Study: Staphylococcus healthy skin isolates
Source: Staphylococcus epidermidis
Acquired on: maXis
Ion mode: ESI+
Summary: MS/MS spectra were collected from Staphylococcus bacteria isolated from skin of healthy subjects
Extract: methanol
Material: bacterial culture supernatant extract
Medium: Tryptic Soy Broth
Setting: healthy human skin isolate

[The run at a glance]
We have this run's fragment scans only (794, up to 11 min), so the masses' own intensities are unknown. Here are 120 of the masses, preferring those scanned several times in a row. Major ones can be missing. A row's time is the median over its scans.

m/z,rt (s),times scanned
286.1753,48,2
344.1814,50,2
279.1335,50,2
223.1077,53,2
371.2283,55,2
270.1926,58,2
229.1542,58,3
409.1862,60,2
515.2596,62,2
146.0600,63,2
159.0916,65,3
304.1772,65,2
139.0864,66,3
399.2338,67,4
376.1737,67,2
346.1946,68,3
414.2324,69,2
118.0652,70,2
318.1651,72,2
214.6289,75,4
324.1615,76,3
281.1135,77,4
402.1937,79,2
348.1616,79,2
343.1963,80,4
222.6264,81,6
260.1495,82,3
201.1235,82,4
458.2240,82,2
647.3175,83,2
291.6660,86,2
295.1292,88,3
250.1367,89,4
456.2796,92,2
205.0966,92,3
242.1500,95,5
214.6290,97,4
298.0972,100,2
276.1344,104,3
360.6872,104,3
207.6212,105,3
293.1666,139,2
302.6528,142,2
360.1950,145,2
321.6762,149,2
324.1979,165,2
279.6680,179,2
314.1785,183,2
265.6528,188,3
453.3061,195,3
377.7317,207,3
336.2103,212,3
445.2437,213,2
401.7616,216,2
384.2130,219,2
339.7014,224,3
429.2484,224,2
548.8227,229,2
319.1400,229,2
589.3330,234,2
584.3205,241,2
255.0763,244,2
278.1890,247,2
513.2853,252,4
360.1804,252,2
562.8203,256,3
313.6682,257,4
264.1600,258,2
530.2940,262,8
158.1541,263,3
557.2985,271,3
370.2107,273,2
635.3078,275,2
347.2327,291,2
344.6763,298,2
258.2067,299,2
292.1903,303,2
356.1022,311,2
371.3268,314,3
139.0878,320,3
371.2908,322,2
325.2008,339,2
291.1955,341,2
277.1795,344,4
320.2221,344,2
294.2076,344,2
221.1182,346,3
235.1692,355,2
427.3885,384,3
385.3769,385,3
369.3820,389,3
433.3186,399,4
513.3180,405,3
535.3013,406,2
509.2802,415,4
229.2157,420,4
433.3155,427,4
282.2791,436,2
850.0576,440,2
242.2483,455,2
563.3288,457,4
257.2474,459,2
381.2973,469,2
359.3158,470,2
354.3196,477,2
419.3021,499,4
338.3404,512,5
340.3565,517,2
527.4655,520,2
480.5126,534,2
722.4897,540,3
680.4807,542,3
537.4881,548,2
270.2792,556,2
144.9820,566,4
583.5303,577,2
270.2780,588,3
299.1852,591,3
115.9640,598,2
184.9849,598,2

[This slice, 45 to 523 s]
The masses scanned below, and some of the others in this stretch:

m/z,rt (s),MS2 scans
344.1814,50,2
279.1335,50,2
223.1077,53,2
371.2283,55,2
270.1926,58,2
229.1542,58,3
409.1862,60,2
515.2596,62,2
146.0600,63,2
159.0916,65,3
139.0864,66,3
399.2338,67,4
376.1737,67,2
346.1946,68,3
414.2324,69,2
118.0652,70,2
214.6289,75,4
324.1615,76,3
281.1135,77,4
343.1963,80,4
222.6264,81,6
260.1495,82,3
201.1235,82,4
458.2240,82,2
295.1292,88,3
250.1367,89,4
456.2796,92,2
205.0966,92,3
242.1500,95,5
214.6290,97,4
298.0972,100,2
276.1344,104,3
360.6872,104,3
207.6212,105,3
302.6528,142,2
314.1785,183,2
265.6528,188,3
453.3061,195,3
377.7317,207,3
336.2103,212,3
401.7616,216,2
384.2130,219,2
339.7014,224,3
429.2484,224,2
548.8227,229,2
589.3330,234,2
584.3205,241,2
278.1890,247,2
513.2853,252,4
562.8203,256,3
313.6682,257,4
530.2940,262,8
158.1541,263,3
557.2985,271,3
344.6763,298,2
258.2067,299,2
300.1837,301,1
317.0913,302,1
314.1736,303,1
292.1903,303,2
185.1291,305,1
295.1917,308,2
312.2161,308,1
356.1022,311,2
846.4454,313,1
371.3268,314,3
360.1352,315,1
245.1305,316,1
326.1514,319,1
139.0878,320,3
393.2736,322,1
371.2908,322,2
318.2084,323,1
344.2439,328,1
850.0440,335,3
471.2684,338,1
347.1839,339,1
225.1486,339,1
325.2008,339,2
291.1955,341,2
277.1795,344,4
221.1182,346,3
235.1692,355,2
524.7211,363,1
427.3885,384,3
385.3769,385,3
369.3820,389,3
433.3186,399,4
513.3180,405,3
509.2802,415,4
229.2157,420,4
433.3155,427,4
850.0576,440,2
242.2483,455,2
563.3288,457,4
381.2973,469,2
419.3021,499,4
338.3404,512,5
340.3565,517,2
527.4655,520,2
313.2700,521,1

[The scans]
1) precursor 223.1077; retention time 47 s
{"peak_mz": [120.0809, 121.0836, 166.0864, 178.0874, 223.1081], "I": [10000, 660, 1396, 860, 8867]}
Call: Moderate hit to Glycyl-L-phenylalanine, NCC(=O)NC(Cc1ccccc1)C(=O)O; C11H14N2O3 as [M+H]+. The formula is firmer than the structure. Belongs to Carboxylic acids and derivatives.
Peaks: m/z 120.0809 C8H10N+ loss of C3H5NO3; m/z 166.0864 C9H12NO2+ loss of C2H3NO; m/z 223.1081 C11H15N2O3+ precursor

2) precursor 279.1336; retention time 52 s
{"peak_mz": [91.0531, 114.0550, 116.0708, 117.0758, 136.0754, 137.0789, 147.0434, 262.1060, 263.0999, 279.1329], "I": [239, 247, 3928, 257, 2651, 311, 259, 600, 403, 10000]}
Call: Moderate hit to tyrosyl-proline, NC(Cc1ccc(O)cc1)C(=O)N1CCCC1C(=O)O; C14H18N2O4 as [M+H]+. The formula is firmer than the structure. (Organic acids and derivatives / Carboxylic acids and derivatives).
Peaks: m/z 91.0531 C7H7+ loss of C7H12N2O4; m/z 114.0550 C5H8NO2+ loss of C9H11NO2; m/z 116.0708 C5H10NO2+ loss of C9H9NO2; m/z 136.0754 C8H10NO+ loss of C6H9NO3; m/z 147.0434 C9H7O2+ loss of C5H12N2O2; m/z 262.1060 C14H16NO4+ loss of NH3; m/z 279.1329 C14H19N2O4+ precursor

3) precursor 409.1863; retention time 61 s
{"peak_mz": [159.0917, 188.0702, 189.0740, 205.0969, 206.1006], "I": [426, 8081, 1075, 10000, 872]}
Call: The ion is C22H25N4O4+. Likely class: Indoles and derivatives.
Peaks: m/z 159.0917 C10H11N2+; m/z 188.0702 C11H10NO2+; m/z 205.0969 C11H13N2O2+

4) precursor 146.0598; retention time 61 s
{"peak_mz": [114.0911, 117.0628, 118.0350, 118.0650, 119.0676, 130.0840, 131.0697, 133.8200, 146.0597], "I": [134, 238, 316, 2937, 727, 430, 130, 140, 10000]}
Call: The ion is C9H8NO+.
Peaks: m/z 118.0650 C8H8N+ loss of CO; m/z 146.0597 C9H8NO+ precursor

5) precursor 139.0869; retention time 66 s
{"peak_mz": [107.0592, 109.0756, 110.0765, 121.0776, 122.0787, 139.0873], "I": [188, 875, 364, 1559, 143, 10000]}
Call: C7H11N2O+; most likely C7H10N2O as [M+H]+. No structure assigned.
Structure candidates for C7H10N2O [M+H]+, most likely first: 2-(3-methylpyrazin-2-yl)ethanol, Cc1nccnc1CCO, p=26%; 2-(6-methylpyrazin-2-yl)ethanol, Cc1cncc(CCO)n1, p=21%; 2-(5-methylpyrazin-2-yl)ethanol, Cc1cnc(CCO)cn1, p=5%; 3-(2-methyl-1H-imidazol-5-yl)prop-2-en-1-ol, Cc1ncc(C=CCO)[nH]1, p=3%; none of these, p=45%
Peaks: m/z 107.0592 C6H7N2+ loss of CH4O; m/z 109.0756 C6H9N2+ loss of CH2O; m/z 121.0776 C7H9N2+ loss of H2O; m/z 139.0873 C7H11N2O+ precursor

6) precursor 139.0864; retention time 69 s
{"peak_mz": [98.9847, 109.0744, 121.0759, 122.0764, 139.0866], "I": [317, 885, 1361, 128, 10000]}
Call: C7H11N2O+; most likely C7H10N2O as [M+H]+. No structure assigned.
Peaks: m/z 109.0744 C6H9N2+ loss of CH2O; m/z 121.0759 C7H9N2+ loss of H2O; m/z 139.0866 C7H11N2O+ precursor

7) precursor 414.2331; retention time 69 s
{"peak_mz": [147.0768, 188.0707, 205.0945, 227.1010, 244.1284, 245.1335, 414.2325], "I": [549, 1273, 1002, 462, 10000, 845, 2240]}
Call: C18H32N5O6+; most likely C18H31N5O6 as [M+H]+. No structure assigned. Likely class: Polypeptides.
Structure candidates for C18H31N5O6 [M+H]+, most likely first: CC(N)C(=O)NC(C(=O)N1CCCC1C(=O)NC(CCC(N)=O)C(=O)O)C(C)C (in silico), p=6%; CCC(C)C(NC(=O)CN)C(=O)N1CCCC1C(=O)NC(CCC(N)=O)C(=O)O (in silico), p=6%; CC(C)CC(NC(=O)CN)C(=O)N1CCCC1C(=O)NC(CCC(N)=O)C(=O)O (in silico), p=4%; none of these, p=84%
Peaks: m/z 147.0768 C5H11N2O3+; m/z 188.0707 C11H10NO2+; m/z 227.1010 C10H15N2O4+ loss of C8H17N3O2; m/z 244.1284 C10H18N3O4+ loss of C8H14N2O2; m/z 414.2325 C18H32N5O6+ precursor

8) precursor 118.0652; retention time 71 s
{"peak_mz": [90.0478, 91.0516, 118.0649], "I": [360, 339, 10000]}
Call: The ion is C8H8N+.

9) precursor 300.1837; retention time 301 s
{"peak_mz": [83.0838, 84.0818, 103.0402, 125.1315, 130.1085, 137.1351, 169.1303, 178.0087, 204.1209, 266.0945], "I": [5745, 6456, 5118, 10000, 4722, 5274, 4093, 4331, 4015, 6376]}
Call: Low-mass fragments fit 125.1315 C9H17+, 84.0818 C5H10N+, 83.0838 C6H11+. Possible markers: 84.0818 (lysine or pipecolate immonium).

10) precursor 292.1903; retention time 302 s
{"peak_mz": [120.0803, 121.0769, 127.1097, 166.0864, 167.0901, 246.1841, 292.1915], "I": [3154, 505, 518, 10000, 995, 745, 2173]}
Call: [M+H]+ of C17H25NO3; best candidate, uncertain: Phe-C8:0, CCCCCCCC(=O)NC(Cc1ccccc1)C(=O)O. Likely class: Carboxylic acids and derivatives.
Structure candidates for C17H25NO3 [M+H]+, most likely first: Phe-C8:0, CCCCCCCC(=O)NC(Cc1ccccc1)C(=O)O, p=54%; none of these, p=46%
Peaks: m/z 120.0803 C8H10N+ loss of C9H16O3; m/z 127.1097 C8H15O+ loss of C9H11NO2; m/z 166.0864 C9H12NO2+ loss of C8H14O; m/z 246.1841 C16H24NO+ loss of CH2O2; m/z 292.1915 C17H26NO3+ precursor

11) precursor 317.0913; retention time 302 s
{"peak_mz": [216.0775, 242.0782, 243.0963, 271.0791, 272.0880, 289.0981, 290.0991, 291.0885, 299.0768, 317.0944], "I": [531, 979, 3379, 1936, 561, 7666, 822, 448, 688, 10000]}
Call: C19H13N2O3+; most likely C19H12N2O3 as [M+H]+. No structure assigned. This scan alone may not settle the call.
Structure candidates for C19H12N2O3 [M+H]+, most likely first: 1-benzoyl-9H-pyrido[3,4-b]indole-3-carboxylic acid, O=C(O)c1cc2c([nH]c3ccccc32)c(C(=O)c2ccccc2)n1, p=40%; O=Cc1c2[nH]c3ccc(O)cc3c2cc2[nH]c3ccc(O)cc3c12, p=7%; O=Cc1c2[nH]c3ccc(O)cc3c2cc2[nH]c3c(O)cccc3c12, p=6%; O=Cc1c2[nH]c3c(O)cccc3c2cc2[nH]c3ccc(O)cc3c12, p=5%; none of these, p=42%
Peaks: m/z 289.0981 C18H13N2O2+ loss of CO; m/z 317.0944 C19H13N2O3+ precursor

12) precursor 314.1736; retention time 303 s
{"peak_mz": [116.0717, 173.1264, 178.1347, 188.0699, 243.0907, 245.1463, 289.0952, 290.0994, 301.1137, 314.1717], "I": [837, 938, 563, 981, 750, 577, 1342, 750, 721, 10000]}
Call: Elutes with scan 10, and the two masses fit one molecule, C17H25NO3, as [M+H]+ there and [M+Na]+ here. That would make the ion C17H25NNaO3+.

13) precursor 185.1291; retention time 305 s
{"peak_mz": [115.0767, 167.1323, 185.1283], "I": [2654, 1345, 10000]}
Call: Tentative composition C9H17N2O2+. This scan alone may not settle the call.
Peaks: m/z 115.0767 C6H11O2+ loss of C3H6N2; m/z 185.1283 C9H17N2O2+ precursor

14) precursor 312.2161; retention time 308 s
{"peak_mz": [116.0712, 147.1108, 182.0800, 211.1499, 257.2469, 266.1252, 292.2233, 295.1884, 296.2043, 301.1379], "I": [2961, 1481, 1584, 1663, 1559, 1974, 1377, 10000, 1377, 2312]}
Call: Tentative composition C17H30NO4+.
Peaks: m/z 116.0712 C5H10NO2+ loss of C12H20O2; m/z 182.0800 C9H12NO3+ loss of C8H18O; m/z 211.1499 C16H19+; m/z 295.1884 C17H27O4+ loss of NH3

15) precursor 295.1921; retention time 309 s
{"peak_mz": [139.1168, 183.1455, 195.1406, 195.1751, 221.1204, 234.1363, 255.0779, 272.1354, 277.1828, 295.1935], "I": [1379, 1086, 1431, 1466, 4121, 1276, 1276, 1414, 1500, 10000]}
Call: Tentative composition C17H27O4+. This scan alone may not settle the call.

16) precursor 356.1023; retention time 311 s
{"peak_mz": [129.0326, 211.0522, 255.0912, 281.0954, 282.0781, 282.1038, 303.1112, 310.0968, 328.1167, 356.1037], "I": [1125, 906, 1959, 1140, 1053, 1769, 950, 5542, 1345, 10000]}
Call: C21H14N3O3+; most likely C21H13N3O3 as [M+H]+. No structure assigned. This scan alone may not settle the call.
Peaks: m/z 129.0326 C9H5O+; m/z 255.0912 C18H11N2+ loss of C3H3NO3; m/z 282.1038 C19H12N3+ loss of C2H2O3; m/z 310.0968 C20H12N3O+ loss of CH2O2; m/z 356.1037 C21H14N3O3+ precursor

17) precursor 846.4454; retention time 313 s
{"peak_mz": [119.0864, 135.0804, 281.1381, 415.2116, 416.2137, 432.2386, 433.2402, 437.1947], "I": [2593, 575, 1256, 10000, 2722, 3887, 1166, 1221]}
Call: Tentative composition C48H64NO12+. Another ion of the same compound would help confirm this.
Peaks: m/z 119.0864 C9H11+; m/z 135.0804 C9H11O+; m/z 281.1381 C15H21O5+; m/z 415.2116 C24H31O6+; m/z 437.1947 C26H29O6+

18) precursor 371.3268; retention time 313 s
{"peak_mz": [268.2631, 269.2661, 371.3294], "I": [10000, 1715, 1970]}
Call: Tentative composition C21H43N2O3+.
Peaks: m/z 268.2631 C17H34NO+ loss of C4H9NO2; m/z 371.3294 C21H43N2O3+ precursor

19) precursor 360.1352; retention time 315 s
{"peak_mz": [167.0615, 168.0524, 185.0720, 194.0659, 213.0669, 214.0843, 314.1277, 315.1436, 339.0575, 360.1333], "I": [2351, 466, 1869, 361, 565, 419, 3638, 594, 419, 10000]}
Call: [M+H]+ of C21H17N3O3; best candidate, uncertain: O=C(NC(Cc1ccccc1)C(=O)O)c1nccc2c1[nH]c1ccccc12. Likely class: Carboxylic acids and derivatives. This scan alone may not settle the call.
Structure candidates for C21H17N3O3 [M+H]+, most likely first: O=C(NC(Cc1ccccc1)C(=O)O)c1nccc2c1[nH]c1ccccc12, p=68%; O=C(NC(Cc1ccccc1)C(=O)O)c1cc2c(cn1)[nH]c1ccccc12, p=6%; none of these, p=26%
Peaks: m/z 167.0615 C11H7N2+ loss of C10H11NO3; m/z 185.0720 C11H9N2O+ loss of C10H9NO2; m/z 213.0669 C12H9N2O2+ loss of C9H9NO; m/z 214.0843 C13H12NO2+ loss of C8H6N2O; m/z 314.1277 C20H16N3O+ loss of CH2O2; m/z 360.1333 C21H18N3O3+ precursor

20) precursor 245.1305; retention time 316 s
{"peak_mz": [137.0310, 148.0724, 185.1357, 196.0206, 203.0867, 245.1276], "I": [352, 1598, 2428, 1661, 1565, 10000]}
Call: Tentative composition C14H17N2O2+. This scan alone may not settle the call.

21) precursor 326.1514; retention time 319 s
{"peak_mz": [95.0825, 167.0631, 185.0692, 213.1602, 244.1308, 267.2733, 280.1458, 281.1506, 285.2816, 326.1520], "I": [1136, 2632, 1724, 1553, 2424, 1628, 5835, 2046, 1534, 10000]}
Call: C18H20N3O3+; most likely C18H19N3O3 as [M+H]+. No structure assigned. This scan alone may not settle the call.
Peaks: m/z 185.0692 C11H9N2O+ loss of C7H11NO2; m/z 244.1308 C15H18NO2+ loss of C3H2N2O; m/z 280.1458 C17H18N3O+ loss of CH2O2; m/z 326.1520 C18H20N3O3+ precursor

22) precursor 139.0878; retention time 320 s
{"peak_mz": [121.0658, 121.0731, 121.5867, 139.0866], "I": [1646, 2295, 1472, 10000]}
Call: The ion is C7H11N2O+. This scan alone may not settle the call.

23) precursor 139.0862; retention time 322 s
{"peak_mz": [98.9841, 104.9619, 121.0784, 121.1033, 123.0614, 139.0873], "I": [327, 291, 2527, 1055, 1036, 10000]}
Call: The ion is C7H11N2O+. This scan alone may not settle the call.

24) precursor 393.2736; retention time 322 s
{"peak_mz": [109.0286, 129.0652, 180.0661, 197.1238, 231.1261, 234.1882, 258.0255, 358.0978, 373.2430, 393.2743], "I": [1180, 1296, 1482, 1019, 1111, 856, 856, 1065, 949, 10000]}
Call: The ion is C20H38N2NaO4+. Another ion of the same compound would help confirm this.

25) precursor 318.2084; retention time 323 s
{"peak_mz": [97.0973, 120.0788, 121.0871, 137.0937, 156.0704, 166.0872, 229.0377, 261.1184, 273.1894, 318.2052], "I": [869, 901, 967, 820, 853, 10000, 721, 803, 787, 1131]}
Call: Tentative composition C19H28NO3+.
Peaks: m/z 121.0871 C5H13O3+ loss of C14H15N; m/z 166.0872 C9H12NO2+ loss of C10H16O; m/z 318.2052 C19H28NO3+ precursor

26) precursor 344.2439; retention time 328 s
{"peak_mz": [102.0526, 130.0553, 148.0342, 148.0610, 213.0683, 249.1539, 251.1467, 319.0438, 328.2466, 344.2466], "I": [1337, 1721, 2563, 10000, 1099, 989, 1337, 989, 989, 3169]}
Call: C18H34NO5+; most likely C18H33NO5 as [M+H]+. No structure assigned. Likely class: Carboxylic acids and derivatives.
Structure candidates for C18H33NO5 [M+H]+, most likely first: 4-methoxy-4-oxo-2-(tridecanoylamino)butanoic acid, CCCCCCCCCCCCC(=O)NC(CC(=O)OC)C(=O)O, p=16%; 4-methoxy-4-oxo-3-(tridecanoylamino)butanoic acid, CCCCCCCCCCCCC(=O)NC(CC(=O)O)C(=O)OC, p=6%; 2-(tridecanoylamino)pentanedioic acid, CCCCCCCCCCCCC(=O)NC(CCC(=O)O)C(=O)O (in silico), p=3%; none of these, p=75%
Peaks: m/z 148.0610 C5H10NO4+ loss of C13H24O; m/z 344.2466 C18H34NO5+ precursor

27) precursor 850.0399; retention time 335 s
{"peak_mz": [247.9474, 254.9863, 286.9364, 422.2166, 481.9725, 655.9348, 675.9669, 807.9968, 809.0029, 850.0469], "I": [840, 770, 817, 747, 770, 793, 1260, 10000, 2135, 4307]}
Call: Mass differences fit C3H6 to 807.9968.

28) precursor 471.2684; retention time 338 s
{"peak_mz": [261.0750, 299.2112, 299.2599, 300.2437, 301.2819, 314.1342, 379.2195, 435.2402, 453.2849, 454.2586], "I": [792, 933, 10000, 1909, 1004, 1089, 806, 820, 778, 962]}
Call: Likely the lipid LPG 15:0 (C21H43O9P, [M+H]+).
Peaks: m/z 261.0750 C7H18O8P+; m/z 299.2599 C18H35O3+ loss of C3H9O6P; m/z 379.2195 C18H36O6P+ loss of C3H8O3

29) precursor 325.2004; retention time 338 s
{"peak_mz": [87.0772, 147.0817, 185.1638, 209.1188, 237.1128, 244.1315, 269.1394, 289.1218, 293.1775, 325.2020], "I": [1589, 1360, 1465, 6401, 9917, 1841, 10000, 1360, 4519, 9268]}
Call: C18H29O5+; most likely C18H28O5 as [M+H]+. No structure assigned. This scan alone may not settle the call.
Peaks: m/z 147.0817 C10H11O+ loss of C8H18O4; m/z 209.1188 C12H17O3+ loss of C6H12O2; m/z 237.1128 C13H17O4+ loss of C5H12O; m/z 269.1394 C14H21O5+ loss of C4H8; m/z 293.1775 C17H25O4+ loss of CH4O; m/z 325.2020 C18H29O5+ precursor

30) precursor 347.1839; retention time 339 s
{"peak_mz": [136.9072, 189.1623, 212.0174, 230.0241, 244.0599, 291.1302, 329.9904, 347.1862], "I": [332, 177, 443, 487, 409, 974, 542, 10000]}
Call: Comes out with scan 29, and together they fit one molecule, C18H28O5, as [M+H]+ there and [M+Na]+ here. That would make the ion C18H28NaO5+.

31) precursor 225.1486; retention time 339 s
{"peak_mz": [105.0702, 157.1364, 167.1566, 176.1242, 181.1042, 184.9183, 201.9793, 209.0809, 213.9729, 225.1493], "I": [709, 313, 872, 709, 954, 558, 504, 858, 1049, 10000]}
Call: Tentative composition C13H21O3+. This scan alone may not settle the call.

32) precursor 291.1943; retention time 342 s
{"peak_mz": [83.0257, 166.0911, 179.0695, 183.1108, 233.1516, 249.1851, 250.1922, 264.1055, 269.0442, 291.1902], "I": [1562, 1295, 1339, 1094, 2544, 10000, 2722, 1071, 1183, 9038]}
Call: Formula candidates: C18H27O3+ 0.59. Assuming C18H27O3+: fragment formulas: 249.1851 C16H25O2+, 233.1516 C15H21O2+, 179.0695 C10H11O3+. Mass differences fit C2H2O to 249.1851.

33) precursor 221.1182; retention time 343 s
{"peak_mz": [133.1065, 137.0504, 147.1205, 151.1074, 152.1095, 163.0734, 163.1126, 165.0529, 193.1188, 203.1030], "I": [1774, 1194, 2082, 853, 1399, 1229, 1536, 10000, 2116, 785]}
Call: Formula candidates: C13H17O3+ 0.26.

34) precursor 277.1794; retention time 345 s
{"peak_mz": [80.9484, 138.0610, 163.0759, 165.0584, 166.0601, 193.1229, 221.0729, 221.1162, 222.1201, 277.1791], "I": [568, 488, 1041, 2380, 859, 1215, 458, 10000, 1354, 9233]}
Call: Tentative composition C17H25O3+.
Peaks: m/z 163.0759 C10H11O2+ loss of C7H14O; m/z 193.1229 C12H17O2+ loss of C5H8O; m/z 221.1162 C13H17O3+ loss of C4H8; m/z 277.1791 C17H25O3+ precursor

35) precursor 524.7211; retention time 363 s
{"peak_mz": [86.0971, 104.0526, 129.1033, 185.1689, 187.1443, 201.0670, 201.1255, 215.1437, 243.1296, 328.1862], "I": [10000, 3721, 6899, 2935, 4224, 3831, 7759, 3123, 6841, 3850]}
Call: Low-mass fragments fit 86.0971 C5H12N+. Possible markers: 86.0971 (leucine or isoleucine immonium).

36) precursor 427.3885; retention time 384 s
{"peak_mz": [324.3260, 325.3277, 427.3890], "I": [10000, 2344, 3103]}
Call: [M+H]+ of C25H50N2O3; a weak lead is carboxymethyl-dimethyl-[3-(octadecanoylamino)propyl]azanium, CCCCCCCCCCCCCCCCCC(=O)NCCC[N+](C)(C)CC(=O)[O-] or something close to it.
Peaks: m/z 324.3260 C21H42NO+ loss of C4H9NO2; m/z 427.3890 C25H51N2O3+ precursor

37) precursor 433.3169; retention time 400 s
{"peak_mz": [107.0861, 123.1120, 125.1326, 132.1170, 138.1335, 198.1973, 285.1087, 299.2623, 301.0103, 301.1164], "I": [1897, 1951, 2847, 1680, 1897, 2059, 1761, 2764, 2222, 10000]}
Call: Low-mass fragments fit 125.1326 C9H17+, 107.0861 C8H11+.

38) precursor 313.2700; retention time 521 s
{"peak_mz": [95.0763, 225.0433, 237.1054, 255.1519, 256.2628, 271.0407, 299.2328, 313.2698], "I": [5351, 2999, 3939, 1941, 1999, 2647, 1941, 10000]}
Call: Tentative composition C19H37O3+. This scan alone may not settle the call.

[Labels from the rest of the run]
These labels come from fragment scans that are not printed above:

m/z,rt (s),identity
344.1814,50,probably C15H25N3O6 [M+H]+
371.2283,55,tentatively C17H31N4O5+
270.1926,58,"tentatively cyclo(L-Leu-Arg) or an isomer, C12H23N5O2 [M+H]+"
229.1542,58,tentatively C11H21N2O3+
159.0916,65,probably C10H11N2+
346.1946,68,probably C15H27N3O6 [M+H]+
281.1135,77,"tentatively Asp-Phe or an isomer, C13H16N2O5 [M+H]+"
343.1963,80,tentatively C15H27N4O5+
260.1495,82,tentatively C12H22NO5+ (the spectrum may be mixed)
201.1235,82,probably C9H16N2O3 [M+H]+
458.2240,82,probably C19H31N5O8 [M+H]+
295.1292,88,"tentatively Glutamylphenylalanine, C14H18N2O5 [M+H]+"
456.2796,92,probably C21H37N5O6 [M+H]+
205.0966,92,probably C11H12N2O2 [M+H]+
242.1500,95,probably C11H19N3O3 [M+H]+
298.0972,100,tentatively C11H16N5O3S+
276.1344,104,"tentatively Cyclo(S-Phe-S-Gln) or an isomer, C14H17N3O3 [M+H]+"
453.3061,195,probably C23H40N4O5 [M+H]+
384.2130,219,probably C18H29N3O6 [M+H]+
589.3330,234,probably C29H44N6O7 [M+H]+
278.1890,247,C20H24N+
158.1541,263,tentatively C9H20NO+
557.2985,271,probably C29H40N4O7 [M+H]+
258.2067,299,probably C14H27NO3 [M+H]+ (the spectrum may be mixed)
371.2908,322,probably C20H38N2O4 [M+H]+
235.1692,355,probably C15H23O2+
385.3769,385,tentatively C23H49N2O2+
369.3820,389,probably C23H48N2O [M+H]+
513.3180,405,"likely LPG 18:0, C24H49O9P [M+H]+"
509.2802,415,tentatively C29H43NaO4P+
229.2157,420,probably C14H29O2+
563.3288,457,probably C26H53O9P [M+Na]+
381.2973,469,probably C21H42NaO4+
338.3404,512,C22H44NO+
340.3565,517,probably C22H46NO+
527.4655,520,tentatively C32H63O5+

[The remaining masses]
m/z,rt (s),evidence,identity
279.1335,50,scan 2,"tentatively tyrosyl-proline or an isomer, C14H18N2O4 [M+H]+"
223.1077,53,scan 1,"tentatively Glycyl-L-phenylalanine or an isomer, C11H14N2O3 [M+H]+"
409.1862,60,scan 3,C22H25N4O4+
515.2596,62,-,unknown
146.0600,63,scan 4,C9H8NO+
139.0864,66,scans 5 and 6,probably C7H10N2O [M+H]+
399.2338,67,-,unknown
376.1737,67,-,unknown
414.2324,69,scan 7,probably C18H31N5O6 [M+H]+
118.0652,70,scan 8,C8H8N+
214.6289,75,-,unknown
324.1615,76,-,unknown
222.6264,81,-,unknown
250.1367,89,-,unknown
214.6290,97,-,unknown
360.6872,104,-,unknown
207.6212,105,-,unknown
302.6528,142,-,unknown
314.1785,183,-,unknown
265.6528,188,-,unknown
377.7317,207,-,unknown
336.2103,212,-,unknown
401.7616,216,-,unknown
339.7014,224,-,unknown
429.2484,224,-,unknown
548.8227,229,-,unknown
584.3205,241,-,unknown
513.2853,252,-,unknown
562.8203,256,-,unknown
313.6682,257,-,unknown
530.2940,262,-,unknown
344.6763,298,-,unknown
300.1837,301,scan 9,unknown
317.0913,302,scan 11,probably C19H12N2O3 [M+H]+
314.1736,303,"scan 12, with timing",probably [M+Na]+ of the molecule that gives 292.1903 (tentatively Phe-C8:0)
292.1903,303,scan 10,"tentatively Phe-C8:0, C17H25NO3 [M+H]+"
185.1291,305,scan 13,tentatively C9H17N2O2+
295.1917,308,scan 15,tentatively C17H27O4+
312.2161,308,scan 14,tentatively C17H30NO4+
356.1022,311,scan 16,probably C21H13N3O3 [M+H]+
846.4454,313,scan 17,tentatively C48H64NO12+
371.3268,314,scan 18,tentatively C21H43N2O3+
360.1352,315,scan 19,"tentatively O=C(NC(Cc1ccccc1)C(=O)O)c1nccc2c1[nH]c1ccccc12, C21H17N3O3 [M+H]+"
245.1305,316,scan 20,tentatively C14H17N2O2+
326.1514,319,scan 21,probably C18H19N3O3 [M+H]+
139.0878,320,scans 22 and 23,probably C7H11N2O+
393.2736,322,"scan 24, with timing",probably [M+Na]+ of the molecule that gives 371.2908 (C20H38N2O4)
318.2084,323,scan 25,tentatively C19H28NO3+
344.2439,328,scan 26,probably C18H33NO5 [M+H]+
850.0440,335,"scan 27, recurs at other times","unknown (perhaps background, or a peak's tail)"
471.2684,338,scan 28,"likely LPG 15:0, C21H43O9P [M+H]+"
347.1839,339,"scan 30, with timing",probably [M+Na]+ of the molecule that gives 325.2008 (C18H28O5)
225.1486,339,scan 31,tentatively C13H21O3+
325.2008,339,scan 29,probably C18H28O5 [M+H]+
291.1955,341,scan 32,unknown
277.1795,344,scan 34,tentatively C17H25O3+
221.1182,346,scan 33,unknown
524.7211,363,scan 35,unknown
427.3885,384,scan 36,"tentatively carboxymethyl-dimethyl-[3-(octadecanoylamino)propyl]azanium or an isomer, C25H50N2O3 [M+H]+, usually a lab contaminant"
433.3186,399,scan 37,unknown
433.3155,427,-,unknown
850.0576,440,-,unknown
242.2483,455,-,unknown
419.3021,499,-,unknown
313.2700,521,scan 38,tentatively C19H37O3+

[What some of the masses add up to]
- At 303 s, 2 masses probably come from one molecule, tentatively Phe-C8:0 (C17H25NO3): 292.1903 [M+H]+ and 314.1736 [M+Na]+.
- At 322 s, 2 masses probably come from one molecule, C20H38N2O4: 371.2908 [M+H]+ and 393.2736 [M+Na]+.
- At 339 s, 2 masses probably come from one molecule, C18H28O5: 325.2008 [M+H]+ and 347.1839 [M+Na]+.